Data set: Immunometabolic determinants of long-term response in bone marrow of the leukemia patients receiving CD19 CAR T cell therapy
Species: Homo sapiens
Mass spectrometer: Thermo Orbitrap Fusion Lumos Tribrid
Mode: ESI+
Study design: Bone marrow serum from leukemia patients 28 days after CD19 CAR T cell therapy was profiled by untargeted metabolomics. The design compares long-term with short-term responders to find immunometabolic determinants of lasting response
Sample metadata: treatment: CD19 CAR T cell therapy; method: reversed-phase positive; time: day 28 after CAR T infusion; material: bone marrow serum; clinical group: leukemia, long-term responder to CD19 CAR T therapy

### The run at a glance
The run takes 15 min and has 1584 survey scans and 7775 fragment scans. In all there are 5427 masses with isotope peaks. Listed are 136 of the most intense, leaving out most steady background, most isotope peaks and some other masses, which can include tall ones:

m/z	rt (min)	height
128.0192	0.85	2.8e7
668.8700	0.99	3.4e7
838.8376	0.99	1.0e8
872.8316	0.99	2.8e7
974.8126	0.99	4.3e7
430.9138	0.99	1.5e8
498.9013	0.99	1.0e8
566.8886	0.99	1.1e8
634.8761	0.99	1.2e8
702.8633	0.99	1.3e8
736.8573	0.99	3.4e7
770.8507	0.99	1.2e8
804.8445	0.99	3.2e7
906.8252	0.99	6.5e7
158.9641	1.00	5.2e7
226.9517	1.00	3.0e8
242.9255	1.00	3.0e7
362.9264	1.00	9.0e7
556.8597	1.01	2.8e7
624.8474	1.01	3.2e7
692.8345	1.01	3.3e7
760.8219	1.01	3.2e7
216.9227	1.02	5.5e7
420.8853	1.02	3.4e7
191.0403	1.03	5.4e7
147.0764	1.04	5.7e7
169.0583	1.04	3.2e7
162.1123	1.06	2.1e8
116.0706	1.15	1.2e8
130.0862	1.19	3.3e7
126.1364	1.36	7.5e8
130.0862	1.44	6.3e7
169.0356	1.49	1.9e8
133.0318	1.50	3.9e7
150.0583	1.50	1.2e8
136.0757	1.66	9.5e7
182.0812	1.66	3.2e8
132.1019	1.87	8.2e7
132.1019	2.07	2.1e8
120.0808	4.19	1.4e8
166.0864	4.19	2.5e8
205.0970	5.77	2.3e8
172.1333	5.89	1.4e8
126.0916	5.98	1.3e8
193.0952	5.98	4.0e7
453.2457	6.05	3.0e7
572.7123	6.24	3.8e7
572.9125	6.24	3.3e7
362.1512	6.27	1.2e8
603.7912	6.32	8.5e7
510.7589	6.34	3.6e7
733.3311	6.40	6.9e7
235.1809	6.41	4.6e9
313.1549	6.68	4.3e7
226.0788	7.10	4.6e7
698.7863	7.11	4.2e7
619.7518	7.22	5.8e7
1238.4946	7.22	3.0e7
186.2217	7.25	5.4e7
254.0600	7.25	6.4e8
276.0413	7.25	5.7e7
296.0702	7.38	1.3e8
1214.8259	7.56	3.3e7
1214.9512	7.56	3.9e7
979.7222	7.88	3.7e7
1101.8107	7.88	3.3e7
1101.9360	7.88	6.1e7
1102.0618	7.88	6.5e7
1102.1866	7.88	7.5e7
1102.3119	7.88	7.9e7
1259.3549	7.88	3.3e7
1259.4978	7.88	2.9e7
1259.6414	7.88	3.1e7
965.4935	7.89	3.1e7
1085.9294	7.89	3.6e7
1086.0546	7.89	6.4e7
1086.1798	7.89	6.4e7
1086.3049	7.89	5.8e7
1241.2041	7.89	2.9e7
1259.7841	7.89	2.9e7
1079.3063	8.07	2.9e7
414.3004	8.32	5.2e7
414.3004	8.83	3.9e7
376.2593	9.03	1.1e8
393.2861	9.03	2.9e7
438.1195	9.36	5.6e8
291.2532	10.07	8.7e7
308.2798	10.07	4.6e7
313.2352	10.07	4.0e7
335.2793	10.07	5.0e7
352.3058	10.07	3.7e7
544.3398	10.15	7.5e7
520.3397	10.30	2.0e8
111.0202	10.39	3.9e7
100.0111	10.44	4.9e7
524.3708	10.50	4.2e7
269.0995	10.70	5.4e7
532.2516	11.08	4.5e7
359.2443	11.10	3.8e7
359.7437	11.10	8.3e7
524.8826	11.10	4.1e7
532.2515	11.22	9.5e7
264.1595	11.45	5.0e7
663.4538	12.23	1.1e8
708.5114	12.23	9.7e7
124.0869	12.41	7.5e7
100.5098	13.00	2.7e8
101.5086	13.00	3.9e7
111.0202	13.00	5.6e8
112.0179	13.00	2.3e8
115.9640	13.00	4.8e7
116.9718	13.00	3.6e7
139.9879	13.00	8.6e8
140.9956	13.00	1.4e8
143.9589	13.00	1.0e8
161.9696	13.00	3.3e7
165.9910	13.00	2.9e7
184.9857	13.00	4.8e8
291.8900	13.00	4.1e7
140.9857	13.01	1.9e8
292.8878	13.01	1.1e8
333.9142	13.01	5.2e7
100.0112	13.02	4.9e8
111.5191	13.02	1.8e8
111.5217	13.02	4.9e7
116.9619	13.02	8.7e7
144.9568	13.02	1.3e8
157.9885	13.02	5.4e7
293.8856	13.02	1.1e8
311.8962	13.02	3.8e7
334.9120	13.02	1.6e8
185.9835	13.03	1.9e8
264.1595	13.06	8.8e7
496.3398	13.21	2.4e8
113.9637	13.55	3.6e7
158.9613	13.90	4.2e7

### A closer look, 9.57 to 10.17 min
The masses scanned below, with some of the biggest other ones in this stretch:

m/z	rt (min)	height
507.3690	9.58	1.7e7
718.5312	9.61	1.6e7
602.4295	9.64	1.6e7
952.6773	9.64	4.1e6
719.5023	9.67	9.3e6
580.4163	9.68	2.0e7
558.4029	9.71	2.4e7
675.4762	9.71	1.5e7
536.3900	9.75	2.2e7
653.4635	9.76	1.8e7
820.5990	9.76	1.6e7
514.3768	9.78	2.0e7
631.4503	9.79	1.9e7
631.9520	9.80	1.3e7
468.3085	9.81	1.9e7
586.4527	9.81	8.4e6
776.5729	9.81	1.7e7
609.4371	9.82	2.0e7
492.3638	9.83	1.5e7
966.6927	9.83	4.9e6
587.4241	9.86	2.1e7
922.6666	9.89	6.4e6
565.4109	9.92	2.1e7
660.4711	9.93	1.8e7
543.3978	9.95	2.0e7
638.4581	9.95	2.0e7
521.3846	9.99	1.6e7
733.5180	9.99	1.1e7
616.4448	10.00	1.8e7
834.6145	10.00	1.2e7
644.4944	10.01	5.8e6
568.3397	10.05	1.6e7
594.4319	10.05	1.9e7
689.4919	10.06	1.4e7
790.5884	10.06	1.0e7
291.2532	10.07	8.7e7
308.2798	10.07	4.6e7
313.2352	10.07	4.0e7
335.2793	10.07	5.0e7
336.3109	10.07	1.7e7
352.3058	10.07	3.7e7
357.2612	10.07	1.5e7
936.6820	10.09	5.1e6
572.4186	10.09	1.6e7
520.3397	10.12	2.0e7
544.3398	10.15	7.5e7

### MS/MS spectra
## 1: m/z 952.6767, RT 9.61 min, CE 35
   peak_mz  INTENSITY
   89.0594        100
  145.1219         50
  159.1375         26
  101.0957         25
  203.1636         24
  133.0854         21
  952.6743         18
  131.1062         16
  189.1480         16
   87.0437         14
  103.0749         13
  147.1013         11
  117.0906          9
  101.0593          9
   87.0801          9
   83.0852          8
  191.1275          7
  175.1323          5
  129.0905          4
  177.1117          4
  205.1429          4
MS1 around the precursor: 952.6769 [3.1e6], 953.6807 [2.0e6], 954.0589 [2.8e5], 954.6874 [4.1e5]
Low-mass fragments fit 159.1375 C9H19O2+, 147.1013 C7H15O3+, 145.1219 C8H17O2+, 133.0854 C6H13O3+, 131.1062 C7H15O2+, 117.0906 C6H13O2+, 103.0749 C5H11O2+, 101.0957 C6H13O+, 101.0593 C5H9O2+, 89.0594 C4H9O2+, 87.0801 C5H11O+, 87.0437 C4H7O2+, 83.0852 C6H11+.

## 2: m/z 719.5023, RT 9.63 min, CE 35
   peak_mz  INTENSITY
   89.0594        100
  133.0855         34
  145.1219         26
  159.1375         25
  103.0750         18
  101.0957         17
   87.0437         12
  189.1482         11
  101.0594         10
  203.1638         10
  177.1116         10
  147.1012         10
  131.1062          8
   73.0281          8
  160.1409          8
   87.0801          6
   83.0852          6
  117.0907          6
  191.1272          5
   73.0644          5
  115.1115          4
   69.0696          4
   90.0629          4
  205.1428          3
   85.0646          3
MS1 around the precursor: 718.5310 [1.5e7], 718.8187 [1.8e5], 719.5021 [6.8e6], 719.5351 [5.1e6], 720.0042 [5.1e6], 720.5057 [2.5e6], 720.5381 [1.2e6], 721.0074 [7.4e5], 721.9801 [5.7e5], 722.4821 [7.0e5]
Reads as multiply charged ion. Another ion of the same compound would help confirm this. The spectrum may be mixed.

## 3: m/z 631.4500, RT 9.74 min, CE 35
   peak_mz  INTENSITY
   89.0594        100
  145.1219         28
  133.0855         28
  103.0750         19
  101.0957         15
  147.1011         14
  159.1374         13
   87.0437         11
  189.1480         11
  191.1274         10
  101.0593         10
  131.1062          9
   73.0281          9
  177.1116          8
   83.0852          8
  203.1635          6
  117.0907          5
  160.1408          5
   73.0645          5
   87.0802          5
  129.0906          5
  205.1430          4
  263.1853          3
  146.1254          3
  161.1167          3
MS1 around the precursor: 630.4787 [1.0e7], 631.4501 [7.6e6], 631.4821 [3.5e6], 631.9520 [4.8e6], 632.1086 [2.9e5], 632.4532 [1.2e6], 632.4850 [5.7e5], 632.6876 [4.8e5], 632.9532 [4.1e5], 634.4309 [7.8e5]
Reads as multiply charged ion. Another ion of the same compound would help confirm this. The spectrum may be mixed.

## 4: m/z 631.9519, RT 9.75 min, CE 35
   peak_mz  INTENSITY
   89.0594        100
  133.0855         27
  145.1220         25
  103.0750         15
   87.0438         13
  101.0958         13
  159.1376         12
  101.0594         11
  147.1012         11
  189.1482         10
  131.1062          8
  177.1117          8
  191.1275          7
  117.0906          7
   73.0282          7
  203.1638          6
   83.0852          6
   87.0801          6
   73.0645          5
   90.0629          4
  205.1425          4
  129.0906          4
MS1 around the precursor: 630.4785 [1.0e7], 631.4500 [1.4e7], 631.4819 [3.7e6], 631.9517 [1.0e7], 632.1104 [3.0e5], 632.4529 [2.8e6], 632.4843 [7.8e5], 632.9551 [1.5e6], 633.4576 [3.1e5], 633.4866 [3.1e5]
Low-mass fragments fit 159.1376 C9H19O2+, 147.1012 C7H15O3+, 145.1220 C8H17O2+, 133.0855 C6H13O3+, 131.1062 C7H15O2+, 117.0906 C6H13O2+, 103.0750 C5H11O2+, 101.0958 C6H13O+, 101.0594 C5H9O2+, 89.0594 C4H9O2+, 87.0801 C5H11O+, 87.0438 C4H7O2+, 83.0852 C6H11+, 73.0282 C3H5O2+. The spectrum may be mixed.

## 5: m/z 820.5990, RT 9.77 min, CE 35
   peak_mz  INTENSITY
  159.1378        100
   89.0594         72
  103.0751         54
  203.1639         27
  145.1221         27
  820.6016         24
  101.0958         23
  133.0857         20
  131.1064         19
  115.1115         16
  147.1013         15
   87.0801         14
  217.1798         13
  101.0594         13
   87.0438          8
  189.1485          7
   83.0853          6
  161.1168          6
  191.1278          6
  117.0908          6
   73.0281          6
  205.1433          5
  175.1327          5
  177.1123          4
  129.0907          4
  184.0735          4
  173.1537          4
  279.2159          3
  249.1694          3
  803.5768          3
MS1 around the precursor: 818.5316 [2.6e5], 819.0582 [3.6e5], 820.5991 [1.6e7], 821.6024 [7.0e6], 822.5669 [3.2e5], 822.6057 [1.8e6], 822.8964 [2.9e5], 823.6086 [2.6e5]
Best ion formula, uncertain: C40H86NO15+.
Peak assignments:
- m/z 73.0281 C3H5O2+
- m/z 83.0853 C6H11+
- m/z 87.0438 C4H7O2+
- m/z 87.0801 C5H11O+
- m/z 89.0594 C4H9O2+
- m/z 101.0594 C5H9O2+
- m/z 101.0958 C6H13O+
- m/z 103.0751 C5H11O2+
- m/z 115.1115 C7H15O+
- m/z 117.0908 C6H13O2+
- m/z 131.1064 C7H15O2+
- m/z 133.0857 C6H13O3+
- m/z 145.1221 C8H17O2+
- m/z 147.1013 C7H15O3+
- m/z 159.1378 C9H19O2+
- m/z 161.1168 C8H17O3+
- m/z 175.1327 C9H19O3+
- m/z 189.1485 C10H21O3+
- m/z 191.1278 C9H19O4+
- m/z 203.1639 C11H23O3+
- m/z 205.1433 C10H21O4+
- m/z 217.1798 C12H25O3+
- m/z 820.6016 C40H86NO15+ (precursor)

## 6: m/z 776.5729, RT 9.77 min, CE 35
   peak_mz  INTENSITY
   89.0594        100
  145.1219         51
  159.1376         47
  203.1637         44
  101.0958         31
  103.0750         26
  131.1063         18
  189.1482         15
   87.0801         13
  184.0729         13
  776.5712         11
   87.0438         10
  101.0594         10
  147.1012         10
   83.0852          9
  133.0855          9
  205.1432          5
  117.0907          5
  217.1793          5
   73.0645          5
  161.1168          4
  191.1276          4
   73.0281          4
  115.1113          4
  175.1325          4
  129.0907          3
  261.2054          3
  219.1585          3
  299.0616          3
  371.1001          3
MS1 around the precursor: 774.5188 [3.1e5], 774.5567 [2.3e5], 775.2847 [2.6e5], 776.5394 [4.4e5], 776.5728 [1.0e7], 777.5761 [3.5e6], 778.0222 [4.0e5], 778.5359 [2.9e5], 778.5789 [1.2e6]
Best ion formula, uncertain: C38H82NO14+. This spectrum alone may not be enough to confirm it.
Peak assignments:
- m/z 73.0645 C4H9O+
- m/z 83.0852 C6H11+
- m/z 87.0438 C4H7O2+
- m/z 87.0801 C5H11O+
- m/z 89.0594 C4H9O2+
- m/z 101.0594 C5H9O2+
- m/z 101.0958 C6H13O+
- m/z 103.0750 C5H11O2+
- m/z 117.0907 C6H13O2+
- m/z 131.1063 C7H15O2+
- m/z 133.0855 C6H13O3+
- m/z 145.1219 C8H17O2+
- m/z 147.1012 C7H15O3+
- m/z 159.1376 C9H19O2+
- m/z 161.1168 C8H17O3+
- m/z 189.1482 C10H21O3+
- m/z 203.1637 C11H23O3+
- m/z 205.1432 C10H21O4+
- m/z 217.1793 C12H25O3+
- m/z 776.5712 C38H82NO14+ (precursor)

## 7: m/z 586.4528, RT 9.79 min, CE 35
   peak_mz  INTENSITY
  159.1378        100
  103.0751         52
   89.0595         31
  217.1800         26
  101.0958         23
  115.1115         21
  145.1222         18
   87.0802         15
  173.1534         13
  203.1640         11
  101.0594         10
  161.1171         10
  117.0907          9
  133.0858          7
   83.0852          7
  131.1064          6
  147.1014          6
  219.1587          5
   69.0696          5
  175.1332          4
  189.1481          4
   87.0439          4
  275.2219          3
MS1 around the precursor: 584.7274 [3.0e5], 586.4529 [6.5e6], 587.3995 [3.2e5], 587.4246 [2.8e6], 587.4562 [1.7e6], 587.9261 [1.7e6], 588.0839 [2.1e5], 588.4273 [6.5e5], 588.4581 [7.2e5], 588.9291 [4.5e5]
Ion C29H64NO10+, likely [M+NH4]+ of C29H60O10; structure open.
Chance of each structure for C29H60O10 [M+NH4]+:
- CCCCOCC(C)OCC(C)OCC(C)OCC(C)OCC(C)OCC(C)OCC(C)OCCOCCO (in silico) 0.07
- CCCCCCOCCOCCOCCOCCOCCOCCOCCOCCOCCOCC(C)CC 0.03
- not listed 0.90
Peak assignments:
- m/z 69.0696 C5H9+
- m/z 83.0852 C6H11+
- m/z 87.0802 C5H11O+
- m/z 89.0595 C4H9O2+
- m/z 101.0594 C5H9O2+
- m/z 101.0958 C6H13O+
- m/z 103.0751 C5H11O2+
- m/z 115.1115 C7H15O+
- m/z 117.0907 C6H13O2+
- m/z 131.1064 C7H15O2+
- m/z 133.0858 C6H13O3+
- m/z 145.1222 C8H17O2+
- m/z 147.1014 C7H15O3+
- m/z 159.1378 C9H19O2+
- m/z 161.1171 C8H17O3+
- m/z 173.1534 C10H21O2+
- m/z 175.1332 C9H19O3+
- m/z 203.1640 C11H23O3+
- m/z 217.1800 C12H25O3+
- m/z 219.1587 C11H23O4+

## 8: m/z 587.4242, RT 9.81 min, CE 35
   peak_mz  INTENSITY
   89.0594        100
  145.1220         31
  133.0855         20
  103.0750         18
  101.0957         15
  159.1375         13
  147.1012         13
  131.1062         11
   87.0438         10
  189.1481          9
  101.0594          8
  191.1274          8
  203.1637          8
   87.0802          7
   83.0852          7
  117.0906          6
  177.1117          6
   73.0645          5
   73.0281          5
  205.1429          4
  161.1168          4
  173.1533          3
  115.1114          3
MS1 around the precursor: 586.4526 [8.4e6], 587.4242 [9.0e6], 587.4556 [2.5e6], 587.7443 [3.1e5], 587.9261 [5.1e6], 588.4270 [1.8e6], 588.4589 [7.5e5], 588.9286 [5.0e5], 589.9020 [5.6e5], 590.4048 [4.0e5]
Reads as multiply charged ion. Another ion of the same compound would help confirm this.

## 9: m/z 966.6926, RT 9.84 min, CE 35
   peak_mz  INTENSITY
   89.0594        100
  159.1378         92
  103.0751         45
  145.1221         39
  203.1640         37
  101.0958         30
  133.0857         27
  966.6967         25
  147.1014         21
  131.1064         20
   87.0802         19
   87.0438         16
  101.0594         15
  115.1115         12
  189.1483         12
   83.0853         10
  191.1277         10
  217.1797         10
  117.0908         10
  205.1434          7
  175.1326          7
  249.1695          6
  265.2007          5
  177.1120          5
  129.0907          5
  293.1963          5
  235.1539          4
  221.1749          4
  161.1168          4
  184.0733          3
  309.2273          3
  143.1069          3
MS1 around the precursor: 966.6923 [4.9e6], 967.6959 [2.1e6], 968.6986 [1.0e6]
Best ion formula, uncertain: C47H100NO18+. This spectrum alone may not be enough to confirm it.
Chance of each structure for C47H96O18 [M+NH4]+:
- CCCCCCCCCCCCCOCCOCCOCCOCCOCCOCCOCCOCCOCCOCCOCCOCCOCCOCCOCCOCCOCCO 0.21
- CC(C)CCCCCCCCCCOCCOCCOCCOCCOCCOCCOCCOCCOCCOCCOCCOCCOCCOCCOCCOCCOCCO 0.08
- not listed 0.71
Peak assignments:
- m/z 83.0853 C6H11+
- m/z 87.0438 C4H7O2+
- m/z 87.0802 C5H11O+
- m/z 89.0594 C4H9O2+
- m/z 101.0594 C5H9O2+
- m/z 101.0958 C6H13O+
- m/z 103.0751 C5H11O2+
- m/z 115.1115 C7H15O+
- m/z 117.0908 C6H13O2+
- m/z 129.0907 C7H13O2+
- m/z 131.1064 C7H15O2+
- m/z 133.0857 C6H13O3+
- m/z 145.1221 C8H17O2+
- m/z 147.1014 C7H15O3+
- m/z 159.1378 C9H19O2+
- m/z 175.1326 C9H19O3+
- m/z 177.1120 C8H17O4+
- m/z 189.1483 C10H21O3+
- m/z 191.1277 C9H19O4+
- m/z 203.1640 C11H23O3+
- m/z 205.1434 C10H21O4+
- m/z 217.1797 C12H25O3+
- m/z 235.1539 C11H23O5+
- m/z 249.1695 C12H25O5+
- m/z 265.2007 C13H29O5+
- m/z 966.6967 C47H100NO18+ (precursor)

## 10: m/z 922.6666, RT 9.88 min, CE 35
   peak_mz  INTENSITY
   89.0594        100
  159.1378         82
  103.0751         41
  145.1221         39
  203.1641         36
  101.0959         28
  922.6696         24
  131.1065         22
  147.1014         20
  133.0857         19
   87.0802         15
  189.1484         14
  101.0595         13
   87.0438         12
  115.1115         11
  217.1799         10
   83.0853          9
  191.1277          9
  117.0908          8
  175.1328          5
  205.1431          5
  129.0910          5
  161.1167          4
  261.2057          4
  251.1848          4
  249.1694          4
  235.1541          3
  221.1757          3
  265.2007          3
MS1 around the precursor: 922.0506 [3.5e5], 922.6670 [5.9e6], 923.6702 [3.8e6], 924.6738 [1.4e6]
Best ion formula, uncertain: C45H96NO17+.
Peak assignments:
- m/z 83.0853 C6H11+
- m/z 87.0438 C4H7O2+
- m/z 87.0802 C5H11O+
- m/z 89.0594 C4H9O2+
- m/z 101.0595 C5H9O2+
- m/z 101.0959 C6H13O+
- m/z 103.0751 C5H11O2+
- m/z 115.1115 C7H15O+
- m/z 117.0908 C6H13O2+
- m/z 129.0910 C7H13O2+
- m/z 131.1065 C7H15O2+
- m/z 133.0857 C6H13O3+
- m/z 145.1221 C8H17O2+
- m/z 147.1014 C7H15O3+
- m/z 159.1378 C9H19O2+
- m/z 161.1167 C8H17O3+
- m/z 175.1328 C9H19O3+
- m/z 189.1484 C10H21O3+
- m/z 191.1277 C9H19O4+
- m/z 203.1641 C11H23O3+
- m/z 205.1431 C10H21O4+
- m/z 217.1799 C12H25O3+
- m/z 922.6696 C45H96NO17+ (precursor)

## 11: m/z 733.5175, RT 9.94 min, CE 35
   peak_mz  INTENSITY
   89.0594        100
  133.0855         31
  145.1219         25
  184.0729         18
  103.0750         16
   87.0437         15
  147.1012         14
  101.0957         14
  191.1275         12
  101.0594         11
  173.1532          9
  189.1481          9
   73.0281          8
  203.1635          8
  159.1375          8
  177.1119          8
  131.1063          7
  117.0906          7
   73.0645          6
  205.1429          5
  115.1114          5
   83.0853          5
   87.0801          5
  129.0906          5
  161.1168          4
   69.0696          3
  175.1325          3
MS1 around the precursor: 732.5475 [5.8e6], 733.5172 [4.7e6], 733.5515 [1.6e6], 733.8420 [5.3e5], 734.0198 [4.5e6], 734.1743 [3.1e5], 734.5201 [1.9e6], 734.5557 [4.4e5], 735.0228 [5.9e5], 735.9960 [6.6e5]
Reads as multiply charged ion. Another ion of the same compound would help confirm this. The spectrum may be mixed.

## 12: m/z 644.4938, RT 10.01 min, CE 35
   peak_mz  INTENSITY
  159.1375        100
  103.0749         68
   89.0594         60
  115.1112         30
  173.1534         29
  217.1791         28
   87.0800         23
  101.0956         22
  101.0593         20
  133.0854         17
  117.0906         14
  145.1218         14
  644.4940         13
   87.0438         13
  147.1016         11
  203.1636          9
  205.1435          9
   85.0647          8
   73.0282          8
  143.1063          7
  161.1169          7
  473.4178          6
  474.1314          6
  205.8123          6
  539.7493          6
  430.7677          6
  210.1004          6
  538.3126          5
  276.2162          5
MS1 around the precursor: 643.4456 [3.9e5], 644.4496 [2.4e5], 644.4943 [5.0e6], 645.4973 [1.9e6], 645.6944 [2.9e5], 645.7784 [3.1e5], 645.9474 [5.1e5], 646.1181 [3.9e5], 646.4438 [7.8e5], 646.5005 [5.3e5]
Ion C32H70NO11+, likely [M+NH4]+ of C32H66O11; structure open.
Peak assignments:
- m/z 73.0282 C3H5O2+
- m/z 85.0647 C5H9O+
- m/z 87.0438 C4H7O2+
- m/z 87.0800 C5H11O+
- m/z 89.0594 C4H9O2+
- m/z 101.0593 C5H9O2+
- m/z 101.0956 C6H13O+
- m/z 103.0749 C5H11O2+
- m/z 115.1112 C7H15O+
- m/z 117.0906 C6H13O2+
- m/z 133.0854 C6H13O3+
- m/z 143.1063 C8H15O2+
- m/z 145.1218 C8H17O2+
- m/z 147.1016 C7H15O3+
- m/z 159.1375 C9H19O2+
- m/z 161.1169 C8H17O3+
- m/z 173.1534 C10H21O2+
- m/z 203.1636 C11H23O3+
- m/z 205.1435 C10H21O4+
- m/z 217.1791 C12H25O3+
- m/z 276.2162 C14H30NO4+
- m/z 644.4940 C32H70NO11+ (precursor)

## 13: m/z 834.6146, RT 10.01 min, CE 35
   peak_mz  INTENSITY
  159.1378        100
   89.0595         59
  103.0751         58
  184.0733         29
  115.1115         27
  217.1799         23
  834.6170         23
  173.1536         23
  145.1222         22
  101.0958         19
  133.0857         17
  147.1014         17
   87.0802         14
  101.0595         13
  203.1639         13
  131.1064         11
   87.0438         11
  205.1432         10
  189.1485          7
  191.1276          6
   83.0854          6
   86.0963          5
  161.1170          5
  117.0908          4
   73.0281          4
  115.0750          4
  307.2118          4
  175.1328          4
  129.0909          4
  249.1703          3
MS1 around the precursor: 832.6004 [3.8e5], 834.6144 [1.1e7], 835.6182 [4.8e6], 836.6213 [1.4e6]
Low-mass fragments fit 159.1378 C9H19O2+, 147.1014 C7H15O3+, 145.1222 C8H17O2+, 133.0857 C6H13O3+, 131.1064 C7H15O2+, 115.1115 C7H15O+, 103.0751 C5H11O2+, 101.0958 C6H13O+, 101.0595 C5H9O2+, 89.0595 C4H9O2+, 87.0802 C5H11O+, 87.0438 C4H7O2+, 83.0854 C6H11+.

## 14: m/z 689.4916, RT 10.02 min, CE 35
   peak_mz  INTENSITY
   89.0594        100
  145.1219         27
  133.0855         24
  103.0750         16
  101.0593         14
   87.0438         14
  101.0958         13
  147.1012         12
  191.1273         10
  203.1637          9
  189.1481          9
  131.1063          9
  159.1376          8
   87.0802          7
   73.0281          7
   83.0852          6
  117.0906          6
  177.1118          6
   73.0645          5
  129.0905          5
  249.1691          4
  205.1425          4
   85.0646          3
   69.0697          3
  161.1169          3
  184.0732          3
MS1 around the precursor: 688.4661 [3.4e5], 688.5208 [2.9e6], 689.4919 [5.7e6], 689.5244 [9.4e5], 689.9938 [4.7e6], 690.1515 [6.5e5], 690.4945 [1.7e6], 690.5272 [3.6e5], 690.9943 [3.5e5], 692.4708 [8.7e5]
Reads as multiply charged ion. Another ion of the same compound would help confirm this. The spectrum may be mixed.

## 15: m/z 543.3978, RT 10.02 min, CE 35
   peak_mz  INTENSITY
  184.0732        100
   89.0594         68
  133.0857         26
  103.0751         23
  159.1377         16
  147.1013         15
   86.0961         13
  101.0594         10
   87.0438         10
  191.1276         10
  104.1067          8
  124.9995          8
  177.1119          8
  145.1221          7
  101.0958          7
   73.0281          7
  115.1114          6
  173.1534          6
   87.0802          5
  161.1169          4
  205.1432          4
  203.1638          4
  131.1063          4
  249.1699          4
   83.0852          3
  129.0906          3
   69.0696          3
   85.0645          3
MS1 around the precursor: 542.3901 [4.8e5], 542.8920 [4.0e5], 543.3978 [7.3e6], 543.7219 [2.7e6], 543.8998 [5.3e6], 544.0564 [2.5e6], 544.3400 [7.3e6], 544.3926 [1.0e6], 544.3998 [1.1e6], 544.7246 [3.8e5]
Reads as multiply charged ion. Another ion of the same compound would help confirm this. The spectrum may be mixed.

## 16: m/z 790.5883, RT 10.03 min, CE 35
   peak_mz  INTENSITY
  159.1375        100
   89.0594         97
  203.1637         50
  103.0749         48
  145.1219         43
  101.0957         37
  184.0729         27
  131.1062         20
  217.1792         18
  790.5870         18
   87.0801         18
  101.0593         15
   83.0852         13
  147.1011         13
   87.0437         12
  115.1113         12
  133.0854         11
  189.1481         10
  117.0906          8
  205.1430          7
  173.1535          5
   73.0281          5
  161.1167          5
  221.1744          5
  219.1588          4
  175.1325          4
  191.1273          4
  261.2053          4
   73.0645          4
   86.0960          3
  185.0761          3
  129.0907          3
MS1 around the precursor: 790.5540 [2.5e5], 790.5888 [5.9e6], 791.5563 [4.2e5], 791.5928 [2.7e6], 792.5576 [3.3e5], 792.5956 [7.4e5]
Best ion formula, uncertain: C39H84NO14+. This spectrum alone may not be enough to confirm it.
Chance of each structure for C39H80O14 [M+NH4]+:
- CCCCCCCCCCCCCOCCOCCOCCOCCOCCOCCOCCOCCOCCOCCOCCOCCOCCO 0.19
- CC(C)CCCCCCCCCCOCCOCCOCCOCCOCCOCCOCCOCCOCCOCCOCCOCCOCCO 0.03
- not listed 0.78
Peak assignments:
- m/z 73.0281 C3H5O2+
- m/z 83.0852 C6H11+
- m/z 87.0437 C4H7O2+
- m/z 87.0801 C5H11O+
- m/z 89.0594 C4H9O2+
- m/z 101.0593 C5H9O2+
- m/z 101.0957 C6H13O+
- m/z 103.0749 C5H11O2+
- m/z 115.1113 C7H15O+
- m/z 117.0906 C6H13O2+
- m/z 131.1062 C7H15O2+
- m/z 133.0854 C6H13O3+
- m/z 145.1219 C8H17O2+
- m/z 147.1011 C7H15O3+
- m/z 159.1375 C9H19O2+
- m/z 161.1167 C8H17O3+
- m/z 173.1535 C10H21O2+
- m/z 175.1325 C9H19O3+
- m/z 189.1481 C10H21O3+
- m/z 203.1637 C11H23O3+
- m/z 205.1430 C10H21O4+
- m/z 217.1792 C12H25O3+
- m/z 219.1588 C11H23O4+
- m/z 221.1744 C11H25O4+
- m/z 790.5870 C39H84NO14+ (precursor)

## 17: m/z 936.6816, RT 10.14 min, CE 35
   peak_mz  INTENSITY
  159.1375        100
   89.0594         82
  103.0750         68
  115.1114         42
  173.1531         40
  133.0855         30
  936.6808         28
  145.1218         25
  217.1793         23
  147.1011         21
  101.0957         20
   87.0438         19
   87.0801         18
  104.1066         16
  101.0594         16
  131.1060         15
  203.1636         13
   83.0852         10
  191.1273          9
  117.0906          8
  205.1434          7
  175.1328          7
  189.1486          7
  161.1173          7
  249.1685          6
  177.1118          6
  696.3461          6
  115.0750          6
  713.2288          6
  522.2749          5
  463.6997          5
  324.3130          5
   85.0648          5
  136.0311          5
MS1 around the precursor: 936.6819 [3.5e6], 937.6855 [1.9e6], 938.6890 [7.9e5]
Best ion formula, uncertain: C46H98NO17+. This spectrum alone may not be enough to confirm it.
Peak assignments:
- m/z 83.0852 C6H11+
- m/z 85.0648 C5H9O+
- m/z 87.0438 C4H7O2+
- m/z 87.0801 C5H11O+
- m/z 89.0594 C4H9O2+
- m/z 101.0594 C5H9O2+
- m/z 101.0957 C6H13O+
- m/z 103.0750 C5H11O2+
- m/z 115.0750 C6H11O2+
- m/z 115.1114 C7H15O+
- m/z 117.0906 C6H13O2+
- m/z 131.1060 C7H15O2+
- m/z 133.0855 C6H13O3+
- m/z 145.1218 C8H17O2+
- m/z 147.1011 C7H15O3+
- m/z 159.1375 C9H19O2+
- m/z 161.1173 C8H17O3+
- m/z 173.1531 C10H21O2+
- m/z 175.1328 C9H19O3+
- m/z 177.1118 C8H17O4+
- m/z 189.1486 C10H21O3+
- m/z 191.1273 C9H19O4+
- m/z 203.1636 C11H23O3+
- m/z 205.1434 C10H21O4+
- m/z 217.1793 C12H25O3+
- m/z 249.1685 C12H25O5+
- m/z 522.2749 C20H44NO14+
- m/z 936.6808 C46H98NO17+ (precursor)

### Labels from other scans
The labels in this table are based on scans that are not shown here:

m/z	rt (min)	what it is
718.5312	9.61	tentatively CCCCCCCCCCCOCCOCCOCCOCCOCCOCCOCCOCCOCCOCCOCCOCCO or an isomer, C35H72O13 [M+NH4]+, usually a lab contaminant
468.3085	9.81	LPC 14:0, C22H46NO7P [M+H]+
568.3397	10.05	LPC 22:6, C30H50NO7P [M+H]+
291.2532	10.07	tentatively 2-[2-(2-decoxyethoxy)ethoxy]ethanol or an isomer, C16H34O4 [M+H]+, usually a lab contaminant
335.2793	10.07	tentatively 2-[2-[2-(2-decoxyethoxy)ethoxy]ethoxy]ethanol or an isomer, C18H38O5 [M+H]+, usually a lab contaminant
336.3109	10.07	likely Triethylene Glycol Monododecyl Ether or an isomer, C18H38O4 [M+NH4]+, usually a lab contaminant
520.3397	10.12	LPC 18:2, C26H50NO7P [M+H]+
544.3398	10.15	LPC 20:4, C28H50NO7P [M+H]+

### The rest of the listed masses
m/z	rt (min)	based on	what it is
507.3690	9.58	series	probably a PEG-type polymer or detergent, in a series with steps of C2H4O
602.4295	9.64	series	probably a PEG-type polymer or detergent, in a series with steps of C2H4O
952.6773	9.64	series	probably a PEG-type polymer or detergent, in a series with steps of C2H4O
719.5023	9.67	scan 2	probably a multiply charged ion, in a PEG-type series, so probably a contaminant
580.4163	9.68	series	probably a PEG-type polymer or detergent, in a series with steps of C2H4O
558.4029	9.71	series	probably a PEG-type polymer or detergent, in a series with steps of C2H4O
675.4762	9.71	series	probably a PEG-type polymer or detergent, in a series with steps of C2H4O
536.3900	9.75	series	probably a PEG-type polymer or detergent, in a series with steps of C2H4O
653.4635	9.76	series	probably a PEG-type polymer or detergent, in a series with steps of C2H4O
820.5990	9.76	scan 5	tentatively C40H86NO15+, in a PEG-type series, so probably a contaminant
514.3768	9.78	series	probably a PEG-type polymer or detergent, in a series with steps of C2H4O
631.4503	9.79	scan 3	probably a multiply charged ion, in a PEG-type series, so probably a contaminant
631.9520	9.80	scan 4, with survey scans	probably an isotope peak of 631.4503
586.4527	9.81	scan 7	probably C29H60O10 [M+NH4]+, in a PEG-type series, so probably a contaminant
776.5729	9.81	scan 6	tentatively C38H82NO14+, in a PEG-type series, so probably a contaminant
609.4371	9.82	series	probably a PEG-type polymer or detergent, in a series with steps of C2H4O
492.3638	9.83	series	probably a PEG-type polymer or detergent, in a series with steps of C2H4O
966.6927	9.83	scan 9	tentatively C47H100NO18+
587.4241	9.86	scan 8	probably a multiply charged ion, in a PEG-type series, so probably a contaminant
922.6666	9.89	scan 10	tentatively C45H96NO17+
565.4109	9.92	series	probably a PEG-type polymer or detergent, in a series with steps of C2H4O
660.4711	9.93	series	probably a PEG-type polymer or detergent, in a series with steps of C2H4O
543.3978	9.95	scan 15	probably a multiply charged ion, in a PEG-type series, so probably a contaminant
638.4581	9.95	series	probably a PEG-type polymer or detergent, in a series with steps of C2H4O
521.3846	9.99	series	probably a PEG-type polymer or detergent, in a series with steps of C2H4O
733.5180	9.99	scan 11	probably a multiply charged ion, in a PEG-type series, so probably a contaminant
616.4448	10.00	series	probably a PEG-type polymer or detergent, in a series with steps of C2H4O
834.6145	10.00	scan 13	unknown
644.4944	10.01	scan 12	probably C32H66O11 [M+NH4]+, in a PEG-type series, so probably a contaminant
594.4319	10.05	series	probably a PEG-type polymer or detergent, in a series with steps of C2H4O
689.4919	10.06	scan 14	probably a multiply charged ion, in a PEG-type series, so probably a contaminant
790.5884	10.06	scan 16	tentatively C39H84NO14+
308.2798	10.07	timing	probably [M+NH4]+ of the molecule that gives 291.2532 (tentatively 2-[2-(2-decoxyethoxy)ethoxy]ethanol or an isomer), usually a lab contaminant
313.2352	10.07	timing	probably [M+Na]+ of the molecule that gives 291.2532 (tentatively 2-[2-(2-decoxyethoxy)ethoxy]ethanol or an isomer), usually a lab contaminant
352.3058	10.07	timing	probably [M+NH4]+ of the molecule that gives 335.2793 (C18H38O5), usually a lab contaminant
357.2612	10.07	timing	probably [M+Na]+ of the molecule that gives 335.2793 (C18H38O5), usually a lab contaminant
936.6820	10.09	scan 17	tentatively C46H98NO17+
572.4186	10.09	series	probably a PEG-type polymer or detergent, in a series with steps of C2H4O

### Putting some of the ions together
- At 10.07 min, 3 masses probably come from one molecule, tentatively 2-[2-(2-decoxyethoxy)ethoxy]ethanol or an isomer (C16H34O4), usually a lab contaminant: 291.2532 [M+H]+, 313.2352 [M+Na]+ and 308.2798 [M+NH4]+.
- At 10.07 min, 3 masses probably come from one molecule, tentatively 2-[2-[2-(2-decoxyethoxy)ethoxy]ethoxy]ethanol or an isomer (C18H38O5), usually a lab contaminant: 335.2793 [M+H]+, 357.2612 [M+Na]+ and 352.3058 [M+NH4]+.